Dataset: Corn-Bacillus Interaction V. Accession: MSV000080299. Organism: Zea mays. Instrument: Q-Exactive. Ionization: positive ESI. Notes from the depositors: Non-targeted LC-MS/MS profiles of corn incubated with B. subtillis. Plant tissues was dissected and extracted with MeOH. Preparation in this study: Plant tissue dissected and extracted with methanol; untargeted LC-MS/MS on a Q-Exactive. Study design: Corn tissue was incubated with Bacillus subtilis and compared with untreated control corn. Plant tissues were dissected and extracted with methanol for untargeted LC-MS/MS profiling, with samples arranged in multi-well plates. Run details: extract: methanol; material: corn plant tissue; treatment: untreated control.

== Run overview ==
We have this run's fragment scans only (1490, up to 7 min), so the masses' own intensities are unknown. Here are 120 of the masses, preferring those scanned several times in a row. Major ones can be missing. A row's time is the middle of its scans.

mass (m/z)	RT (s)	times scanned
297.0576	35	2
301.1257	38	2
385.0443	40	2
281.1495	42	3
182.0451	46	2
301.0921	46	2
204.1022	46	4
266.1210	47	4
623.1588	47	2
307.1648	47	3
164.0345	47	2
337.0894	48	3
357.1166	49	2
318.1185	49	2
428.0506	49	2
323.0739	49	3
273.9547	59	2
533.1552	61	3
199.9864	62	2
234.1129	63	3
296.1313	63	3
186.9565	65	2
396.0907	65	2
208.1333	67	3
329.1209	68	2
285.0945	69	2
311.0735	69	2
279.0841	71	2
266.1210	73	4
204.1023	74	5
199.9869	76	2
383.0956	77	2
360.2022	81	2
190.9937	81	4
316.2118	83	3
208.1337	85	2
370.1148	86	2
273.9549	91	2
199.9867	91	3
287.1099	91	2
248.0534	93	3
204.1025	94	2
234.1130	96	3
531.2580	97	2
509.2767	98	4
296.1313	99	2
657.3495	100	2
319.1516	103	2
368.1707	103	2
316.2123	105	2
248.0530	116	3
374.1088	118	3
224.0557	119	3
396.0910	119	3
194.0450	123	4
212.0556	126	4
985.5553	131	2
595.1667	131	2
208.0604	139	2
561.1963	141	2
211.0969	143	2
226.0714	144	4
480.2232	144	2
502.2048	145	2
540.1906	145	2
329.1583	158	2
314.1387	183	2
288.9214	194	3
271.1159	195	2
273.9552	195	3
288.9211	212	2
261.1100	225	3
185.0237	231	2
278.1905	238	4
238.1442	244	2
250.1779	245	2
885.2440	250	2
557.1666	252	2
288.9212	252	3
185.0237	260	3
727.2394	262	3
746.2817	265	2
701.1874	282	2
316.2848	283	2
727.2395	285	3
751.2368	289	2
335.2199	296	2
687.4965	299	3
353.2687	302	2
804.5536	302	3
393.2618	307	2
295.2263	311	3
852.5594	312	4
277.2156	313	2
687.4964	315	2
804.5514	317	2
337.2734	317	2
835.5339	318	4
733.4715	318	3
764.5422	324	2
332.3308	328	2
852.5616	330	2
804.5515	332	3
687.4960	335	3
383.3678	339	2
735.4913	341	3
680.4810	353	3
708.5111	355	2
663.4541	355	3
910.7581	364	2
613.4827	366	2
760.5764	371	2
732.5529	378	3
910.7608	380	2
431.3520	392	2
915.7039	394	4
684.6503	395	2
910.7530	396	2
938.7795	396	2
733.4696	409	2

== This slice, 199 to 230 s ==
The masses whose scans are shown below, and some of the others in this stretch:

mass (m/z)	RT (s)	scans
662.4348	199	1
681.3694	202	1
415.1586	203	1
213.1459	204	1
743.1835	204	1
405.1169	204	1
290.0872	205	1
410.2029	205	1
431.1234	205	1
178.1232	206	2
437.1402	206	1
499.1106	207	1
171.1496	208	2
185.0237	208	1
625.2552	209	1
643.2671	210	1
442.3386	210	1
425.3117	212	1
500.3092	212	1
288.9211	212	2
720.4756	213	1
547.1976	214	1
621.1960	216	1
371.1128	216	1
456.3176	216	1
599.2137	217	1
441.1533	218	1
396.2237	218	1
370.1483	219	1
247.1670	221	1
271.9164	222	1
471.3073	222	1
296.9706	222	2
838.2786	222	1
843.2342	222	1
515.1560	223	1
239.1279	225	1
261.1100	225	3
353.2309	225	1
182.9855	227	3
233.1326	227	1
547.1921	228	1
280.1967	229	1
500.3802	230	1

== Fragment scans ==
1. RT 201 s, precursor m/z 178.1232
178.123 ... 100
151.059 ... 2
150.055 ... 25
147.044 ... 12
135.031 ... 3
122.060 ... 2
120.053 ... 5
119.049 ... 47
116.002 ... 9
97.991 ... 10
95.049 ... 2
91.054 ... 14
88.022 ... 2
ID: Ion formula C11H16NO+; adduct and structure open.

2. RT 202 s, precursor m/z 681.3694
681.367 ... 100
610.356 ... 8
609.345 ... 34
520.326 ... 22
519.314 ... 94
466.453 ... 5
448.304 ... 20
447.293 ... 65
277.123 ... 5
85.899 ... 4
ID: Mass differences fit C6H10O5 to 519.314. Candidate ion formulas, none certain: C32H57O15+, score 0.66. If right, neutral C32H56O15, [M+H]+. Under C32H57O15+: fragments: 609.345 C29H53O13+, 519.314 C26H47O10+, 447.293 C23H43O8+, 277.123 C19H17O2+.

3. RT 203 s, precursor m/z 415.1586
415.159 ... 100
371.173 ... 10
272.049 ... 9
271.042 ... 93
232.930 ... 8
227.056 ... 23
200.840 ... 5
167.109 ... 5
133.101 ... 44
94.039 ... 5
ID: Ion C17H28NaO10+, likely [M+Na]+ of C17H28O10; structure open. A better scan would help confirm this. Confidence 0.83.
Assigned peaks: 133.101: C10H13+; 227.056: C10H11O6+; 271.042: C9H12NaO8+; 415.159: C17H28NaO10+ precursor
Candidates for C17H28O10 [M+Na]+, with the chance of each: 0.15 CCCCCCCC(=O)OC1OC(COC(=O)CC(=O)O)C(O)C(O)C1O (in silico); 0.85 not listed

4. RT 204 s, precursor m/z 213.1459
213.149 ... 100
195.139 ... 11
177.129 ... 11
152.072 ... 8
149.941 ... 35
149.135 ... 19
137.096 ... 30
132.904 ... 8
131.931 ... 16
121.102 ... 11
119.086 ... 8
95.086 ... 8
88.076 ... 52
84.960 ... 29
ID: Best ion formula, uncertain: C12H21O3+.

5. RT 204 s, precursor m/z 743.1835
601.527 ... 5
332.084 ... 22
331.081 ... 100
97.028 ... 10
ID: Candidate ion formulas, none certain: C35H35O18+, score 0.80. If right, neutral C35H34O18, [M+H]+. Under C35H35O18+: fragments: 331.081 C17H15O7+, 97.028 C5H5O2+.

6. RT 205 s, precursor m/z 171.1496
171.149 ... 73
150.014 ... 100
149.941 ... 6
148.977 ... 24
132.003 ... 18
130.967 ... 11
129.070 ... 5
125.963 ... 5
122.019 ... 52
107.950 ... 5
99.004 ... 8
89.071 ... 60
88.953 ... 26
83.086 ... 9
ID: Best ion formula, uncertain: C9H19N2O+. The call may need more than this one scan. Much of the strong signal is not assigned to this ion.

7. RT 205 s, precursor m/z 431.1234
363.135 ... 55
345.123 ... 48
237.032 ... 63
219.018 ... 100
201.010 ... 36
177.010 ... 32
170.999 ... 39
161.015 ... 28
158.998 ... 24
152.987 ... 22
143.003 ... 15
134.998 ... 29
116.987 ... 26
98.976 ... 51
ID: Mass differences fit C3H2O3 to 345.123. Candidate ion formulas, none certain: C16H23N4O8S+, score 0.08.

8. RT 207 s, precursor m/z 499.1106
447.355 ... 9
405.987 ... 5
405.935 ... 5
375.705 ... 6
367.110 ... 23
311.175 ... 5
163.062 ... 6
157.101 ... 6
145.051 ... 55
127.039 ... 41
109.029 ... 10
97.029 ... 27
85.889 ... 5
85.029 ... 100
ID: By mass alone: 157.101 C12H13+, 109.029 C6H5O2+, 85.029 C4H5O2+.

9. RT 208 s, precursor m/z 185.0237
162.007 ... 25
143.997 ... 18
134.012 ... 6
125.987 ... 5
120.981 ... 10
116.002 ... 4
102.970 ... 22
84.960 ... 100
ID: Reads as calcium adduct ion (CaC5H9N2O3+). Confidence 0.93.

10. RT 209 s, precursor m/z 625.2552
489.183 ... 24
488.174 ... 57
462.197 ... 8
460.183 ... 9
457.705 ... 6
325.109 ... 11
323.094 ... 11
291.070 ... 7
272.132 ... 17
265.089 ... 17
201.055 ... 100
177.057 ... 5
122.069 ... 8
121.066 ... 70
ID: Ion C36H37N2O8+, likely [M+H]+ of C36H36N2O8; structure open. Confidence 0.97.
Assigned peaks: 201.055: C12H9O3+; 265.089: C20H11N+•; 272.132: C19H16N2+•; 323.094: C22H13NO2+•; 325.109: C19H17O5+; 488.174: C31H24N2O4+•; 489.183: C31H25N2O4+
Candidates for C36H36N2O8 [M+H]+, with the chance of each: 0.10 Cannabisin D, COc1cc(C2c3cc(O)c(OC)cc3C=C(C(=O)NCCc3ccc(O)cc3)C2C(=O)NCCc2ccc(O)cc2)ccc1O; 0.09 Grossamide or its isomer, COc1cc(C2Oc3c(OC)cc(C=CC(=O)NCCc4ccc(O)cc4)cc3C2C(=O)NCCc2ccc(O)cc2)ccc1O; 0.05 Heliotropamide, COc1cc(C=C2C(=O)N(CCc3ccc(O)cc3)C(c3ccc(O)c(OC)c3)C2C(=O)NCCc2ccc(O)cc2)ccc1O; 0.05 COc1cc(C=C(C(=O)NCCc2ccc(O)cc2)C(=Cc2ccc(O)c(OC)c2)C(=O)NCCc2ccc(O)cc2)ccc1O; 0.05 COc1cc(C2c3cc(O)c(OC)cc3C(=CC(=O)NCCc3ccc(O)cc3)C2C(=O)NCCc2ccc(O)cc2)ccc1O; 0.66 not listed

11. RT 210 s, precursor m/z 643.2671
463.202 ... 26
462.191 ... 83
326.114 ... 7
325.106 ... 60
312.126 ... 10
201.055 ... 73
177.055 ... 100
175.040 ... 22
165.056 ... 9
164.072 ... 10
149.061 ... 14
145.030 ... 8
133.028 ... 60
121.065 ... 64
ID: [M+H]+ of C36H38N2O9; best candidate, uncertain: Cannabisin E, COc1cc(C(O)C(Oc2ccc(C=CC(=O)NCCc3ccc(O)cc3)cc2OC)C(=O)NCCc2ccc(O)cc2)ccc1O. Confidence 0.60.
Assigned peaks: 121.065: C8H9O+; 133.028: C8H5O2+; 177.055: C10H9O3+; 201.055: C12H9O3+; 312.126: C21H16N2O+•; 325.106: C19H17O5+; 462.191: C27H28NO6+; 463.202: C30H27N2O3+
Candidates for C36H38N2O9 [M+H]+, with the chance of each: 0.60 Cannabisin E, COc1cc(C(O)C(Oc2ccc(C=CC(=O)NCCc3ccc(O)cc3)cc2OC)C(=O)NCCc2ccc(O)cc2)ccc1O; 0.11 COc1cc(C=CC(=O)NCCc2ccc(O)cc2)cc(OC(C(=O)NCCc2ccc(O)cc2)C(O)c2ccc(O)c(OC)c2)c1; 0.29 not listed

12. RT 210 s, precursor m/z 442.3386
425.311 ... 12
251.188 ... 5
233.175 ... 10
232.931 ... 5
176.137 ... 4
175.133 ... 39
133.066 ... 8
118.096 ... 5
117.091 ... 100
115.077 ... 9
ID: [M+NH4]+ of C21H44O8, probably PPG (7), CC(O)COC(C)COC(C)COC(C)COC(C)COC(C)COC(C)CO. Confidence 0.75. Class: Organooxygen compounds.
Assigned peaks: 117.091: C6H13O2+; 175.133: C9H19O3+; 233.175: C12H25O4+; 425.311: C21H45O8+ (NH3 lost)
Candidates for C21H44O8 [M+NH4]+, with the chance of each: 0.75 PPG (7), CC(O)COC(C)COC(C)COC(C)COC(C)COC(C)COC(C)CO; 0.04 CC(O)COCC(C)OCC(C)OCC(C)OCC(C)OCC(C)OCC(C)O; 0.21 not listed

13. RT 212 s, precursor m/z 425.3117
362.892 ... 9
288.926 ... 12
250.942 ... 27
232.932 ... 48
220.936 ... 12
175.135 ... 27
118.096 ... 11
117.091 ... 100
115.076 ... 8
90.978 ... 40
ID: Comes out with scan 12, and together they fit one molecule, C21H44O8, as [M+NH4]+ there and [M+H]+ here. [M+H]+ of C21H44O8, probably PPG (7), CC(O)COC(C)COC(C)COC(C)COC(C)COC(C)COC(C)CO. Much of the strong signal is not assigned to this ion.

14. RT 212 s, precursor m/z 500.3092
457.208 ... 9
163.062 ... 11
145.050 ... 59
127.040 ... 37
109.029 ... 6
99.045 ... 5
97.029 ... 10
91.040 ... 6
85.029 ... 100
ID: Ion C22H46NO11+, likely [M+NH4]+ of C22H42O11; structure open. Confidence 0.99. Class: Fatty Acyls.
Assigned peaks: 85.029: C4H5O2+; 91.040: C3H7O3+; 97.029: C5H5O2+; 145.050: C6H9O4+; 163.062: C9H9NO2+•
Candidates for C22H42O11 [M+NH4]+, with the chance of each: 0.10 decyl beta-maltopyranoside, CCCCCCCCCCOC1OC(CO)C(OC2OC(CO)C(O)C(O)C2O)C(O)C1O; 0.07 CCCCCCCCCCOC1OC(CO)C(O)C(O)C1OC1OC(CO)C(O)C(O)C1O; 0.83 not listed

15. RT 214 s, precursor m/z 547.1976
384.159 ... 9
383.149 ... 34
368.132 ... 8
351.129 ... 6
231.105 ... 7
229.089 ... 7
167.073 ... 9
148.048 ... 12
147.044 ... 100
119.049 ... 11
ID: Ion C31H31O9+, likely [M+H]+ of C31H30O9; structure open. Confidence 0.74.
Assigned peaks: 119.049: C8H7O+; 147.044: C9H7O2+; 383.149: C22H23O6+

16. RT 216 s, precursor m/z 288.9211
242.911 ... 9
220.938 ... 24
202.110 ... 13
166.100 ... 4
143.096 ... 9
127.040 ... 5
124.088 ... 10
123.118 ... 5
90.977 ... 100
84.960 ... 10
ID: Reads as inorganic or metal-containing ion. Confidence 0.80.

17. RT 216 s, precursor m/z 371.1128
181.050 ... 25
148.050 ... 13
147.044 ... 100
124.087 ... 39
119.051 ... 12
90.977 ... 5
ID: No confident match or formula.

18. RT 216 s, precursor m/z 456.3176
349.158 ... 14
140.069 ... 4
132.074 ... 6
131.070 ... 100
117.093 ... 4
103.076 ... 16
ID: Ion C21H46NO9+, likely [M+NH4]+ of C21H42O9; structure open. Confidence 0.90. Class: Organooxygen compounds. A better scan would help confirm this.
Assigned peaks: 131.070: C6H11O3+
Candidates for C21H42O9 [M+NH4]+, with the chance of each: 0.17 CC(O)COC(C)COC(C)COC(C)COC(C)COC(C)COC(C)C(=O)O (in silico); 0.07 CC(O)COC(C)COC(C)COC(C)COC(C)COC(C)COCCC(=O)O; 0.76 not listed

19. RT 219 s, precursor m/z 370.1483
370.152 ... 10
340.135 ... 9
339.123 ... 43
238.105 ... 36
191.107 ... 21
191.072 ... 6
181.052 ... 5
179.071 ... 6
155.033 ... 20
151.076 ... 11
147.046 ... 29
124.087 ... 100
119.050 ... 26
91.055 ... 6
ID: Mass differences fit C5H8O4 to 238.105. By mass alone: 91.055 C7H7+.

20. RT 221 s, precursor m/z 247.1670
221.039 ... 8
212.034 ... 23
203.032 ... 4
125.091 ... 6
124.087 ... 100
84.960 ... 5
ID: Best ion formula, uncertain: C12H19N6+. A better scan would help confirm this. Confidence 0.85.
Assigned peaks: 124.087: C6H10N3+

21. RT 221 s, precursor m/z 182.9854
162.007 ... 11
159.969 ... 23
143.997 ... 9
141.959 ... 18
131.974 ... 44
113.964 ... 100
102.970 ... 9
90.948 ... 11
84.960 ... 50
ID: Reads as inorganic or metal-containing ion. Confidence 0.80.

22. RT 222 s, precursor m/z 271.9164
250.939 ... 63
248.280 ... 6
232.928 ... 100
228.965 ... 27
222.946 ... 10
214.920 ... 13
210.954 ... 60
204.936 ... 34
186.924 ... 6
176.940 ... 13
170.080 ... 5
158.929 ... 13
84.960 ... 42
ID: Reads as inorganic or metal-containing ion. Confidence 0.80.

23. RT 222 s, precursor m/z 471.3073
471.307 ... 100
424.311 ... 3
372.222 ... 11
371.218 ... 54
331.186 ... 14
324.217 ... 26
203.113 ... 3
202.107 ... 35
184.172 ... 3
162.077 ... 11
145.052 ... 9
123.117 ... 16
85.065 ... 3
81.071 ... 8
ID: Best ion formula, uncertain: C24H43N2O7+. Confidence 0.78.
Assigned peaks: 81.071: C6H9+; 85.065: C5H9O+; 123.117: C9H15+; 145.052: C9H7NO+•; 162.077: C6H12NO4+; 202.107: C9H16NO4+; 324.217: C18H30NO4+; 331.186: C15H27N2O6+; 371.218: C18H31N2O6+; 471.307: C24H43N2O7+ precursor

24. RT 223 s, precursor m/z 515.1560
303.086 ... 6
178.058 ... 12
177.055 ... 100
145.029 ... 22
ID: Ion C26H27O11+, likely [M+H]+ of C26H26O11; structure open. Confidence 0.71. Class: Cinnamic acids and derivatives.
Assigned peaks: 145.029: C9H5O2+; 177.055: C10H9O3+; 303.086: C16H15O6+
Candidates for C26H28O12 [M+H-H2O]+, with the chance of each: 0.09 COc1cc(C=CC(=O)OC2C(O)C(O)C(O)C(OC(=O)C=Cc3ccc(O)c(OC)c3)C2O)ccc1O; 0.06 COc1cc(C=CC(=O)OC2C(O)C(O)C(OC(=O)C=Cc3ccc(O)c(OC)c3)C(O)C2O)ccc1O; 0.85 not listed

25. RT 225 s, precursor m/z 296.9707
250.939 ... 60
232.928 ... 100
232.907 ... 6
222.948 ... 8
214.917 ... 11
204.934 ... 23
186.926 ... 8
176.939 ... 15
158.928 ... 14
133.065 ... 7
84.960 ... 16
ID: Reads as inorganic or metal-containing ion. Confidence 0.80.

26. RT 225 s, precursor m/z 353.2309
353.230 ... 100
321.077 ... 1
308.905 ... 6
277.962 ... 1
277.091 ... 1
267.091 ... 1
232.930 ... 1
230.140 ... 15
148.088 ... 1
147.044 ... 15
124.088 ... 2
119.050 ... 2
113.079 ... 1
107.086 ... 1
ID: Best ion formula, uncertain: C20H33O5+. A better scan would help confirm this.

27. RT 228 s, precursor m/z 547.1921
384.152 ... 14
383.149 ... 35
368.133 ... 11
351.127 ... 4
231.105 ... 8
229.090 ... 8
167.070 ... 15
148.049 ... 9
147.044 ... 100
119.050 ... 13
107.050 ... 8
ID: Ion C31H31O9+, likely [M+H]+ of C31H30O9; structure open. Confidence 0.74.
Assigned peaks: 107.050: C7H7O+; 147.044: C9H7O2+; 167.070: C9H11O3+; 383.149: C22H23O6+

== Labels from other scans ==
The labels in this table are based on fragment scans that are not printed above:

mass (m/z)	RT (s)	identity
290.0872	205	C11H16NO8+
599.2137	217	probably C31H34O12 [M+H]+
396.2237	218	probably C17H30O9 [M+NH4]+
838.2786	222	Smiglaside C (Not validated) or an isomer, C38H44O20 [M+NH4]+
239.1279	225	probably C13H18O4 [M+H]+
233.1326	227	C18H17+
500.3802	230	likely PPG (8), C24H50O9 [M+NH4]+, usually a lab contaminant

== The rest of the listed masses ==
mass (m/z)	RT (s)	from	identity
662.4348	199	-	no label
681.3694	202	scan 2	no label
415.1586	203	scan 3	probably C17H28O10 [M+Na]+
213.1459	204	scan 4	tentatively C12H21O3+
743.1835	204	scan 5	no label
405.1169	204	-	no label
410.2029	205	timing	probably [M+NH4]+ of the molecule that gives 415.1586 (C17H28O10)
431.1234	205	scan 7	no label
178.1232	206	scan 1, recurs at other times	probably C11H16NO+ (perhaps background, or a peak's tail)
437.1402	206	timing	probably [M+2Na-H]+ of the molecule that gives 415.1586 (C17H28O10)
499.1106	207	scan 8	no label
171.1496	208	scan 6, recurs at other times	tentatively C9H19N2O+ (the spectrum may be mixed) (perhaps background, or a peak's tail)
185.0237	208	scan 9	probably a calcium adduct ion
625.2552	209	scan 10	probably C36H36N2O8 [M+H]+
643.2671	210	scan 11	tentatively Cannabisin E, C36H38N2O9 [M+H]+
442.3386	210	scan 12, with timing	probably [M+NH4]+ of the molecule that gives 425.3117 (likely PPG (7)), usually a lab contaminant
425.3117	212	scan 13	likely PPG (7), C21H44O8 [M+H]+ (the spectrum may be mixed), usually a lab contaminant
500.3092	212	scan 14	probably C22H42O11 [M+NH4]+
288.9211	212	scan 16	probably an inorganic or metal-containing ion
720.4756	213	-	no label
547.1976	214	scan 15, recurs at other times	probably C31H30O9 [M+H]+ (perhaps background, or a peak's tail)
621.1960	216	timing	probably [M+Na]+ of the molecule that gives 599.2137 (C31H34O12)
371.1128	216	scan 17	no label
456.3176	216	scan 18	probably C21H42O9 [M+NH4]+
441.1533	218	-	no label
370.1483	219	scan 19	no label
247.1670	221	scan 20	tentatively C12H19N6+
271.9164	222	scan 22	probably an inorganic or metal-containing ion
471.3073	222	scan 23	tentatively C24H43N2O7+
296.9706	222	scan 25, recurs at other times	probably an inorganic or metal-containing ion (perhaps background, or a peak's tail)
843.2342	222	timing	probably [M+Na]+ of the molecule that gives 838.2786 (Smiglaside C (Not validated) or an isomer)
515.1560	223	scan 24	probably C26H26O11 [M+H]+
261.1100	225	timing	probably [M+Na]+ of the molecule that gives 239.1279 (C13H18O4)
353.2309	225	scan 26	tentatively C20H33O5+
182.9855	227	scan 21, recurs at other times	probably an inorganic or metal-containing ion (perhaps background, or a peak's tail)
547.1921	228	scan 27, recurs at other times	probably C31H30O9 [M+H]+ (perhaps background, or a peak's tail)
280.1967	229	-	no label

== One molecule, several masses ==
- At 203 s, 3 masses probably come from one molecule, C17H28O10: 415.1586 [M+Na]+, 410.2029 [M+NH4]+ and 437.1402 [M+2Na-H]+.
- At 212 s, 2 masses probably come from one molecule, likely PPG (7) (C21H44O8), usually a lab contaminant: 425.3117 [M+H]+ and 442.3386 [M+NH4]+.
- At 217 s, 2 masses probably come from one molecule, C31H34O12: 599.2137 [M+H]+ and 621.1960 [M+Na]+.
- At 222 s, 2 masses probably come from one molecule, Smiglaside C (Not validated) or an isomer (C38H44O20): 838.2786 [M+NH4]+ and 843.2342 [M+Na]+.
- At 225 s, 2 masses probably come from one molecule, C13H18O4: 239.1279 [M+H]+ and 261.1100 [M+Na]+.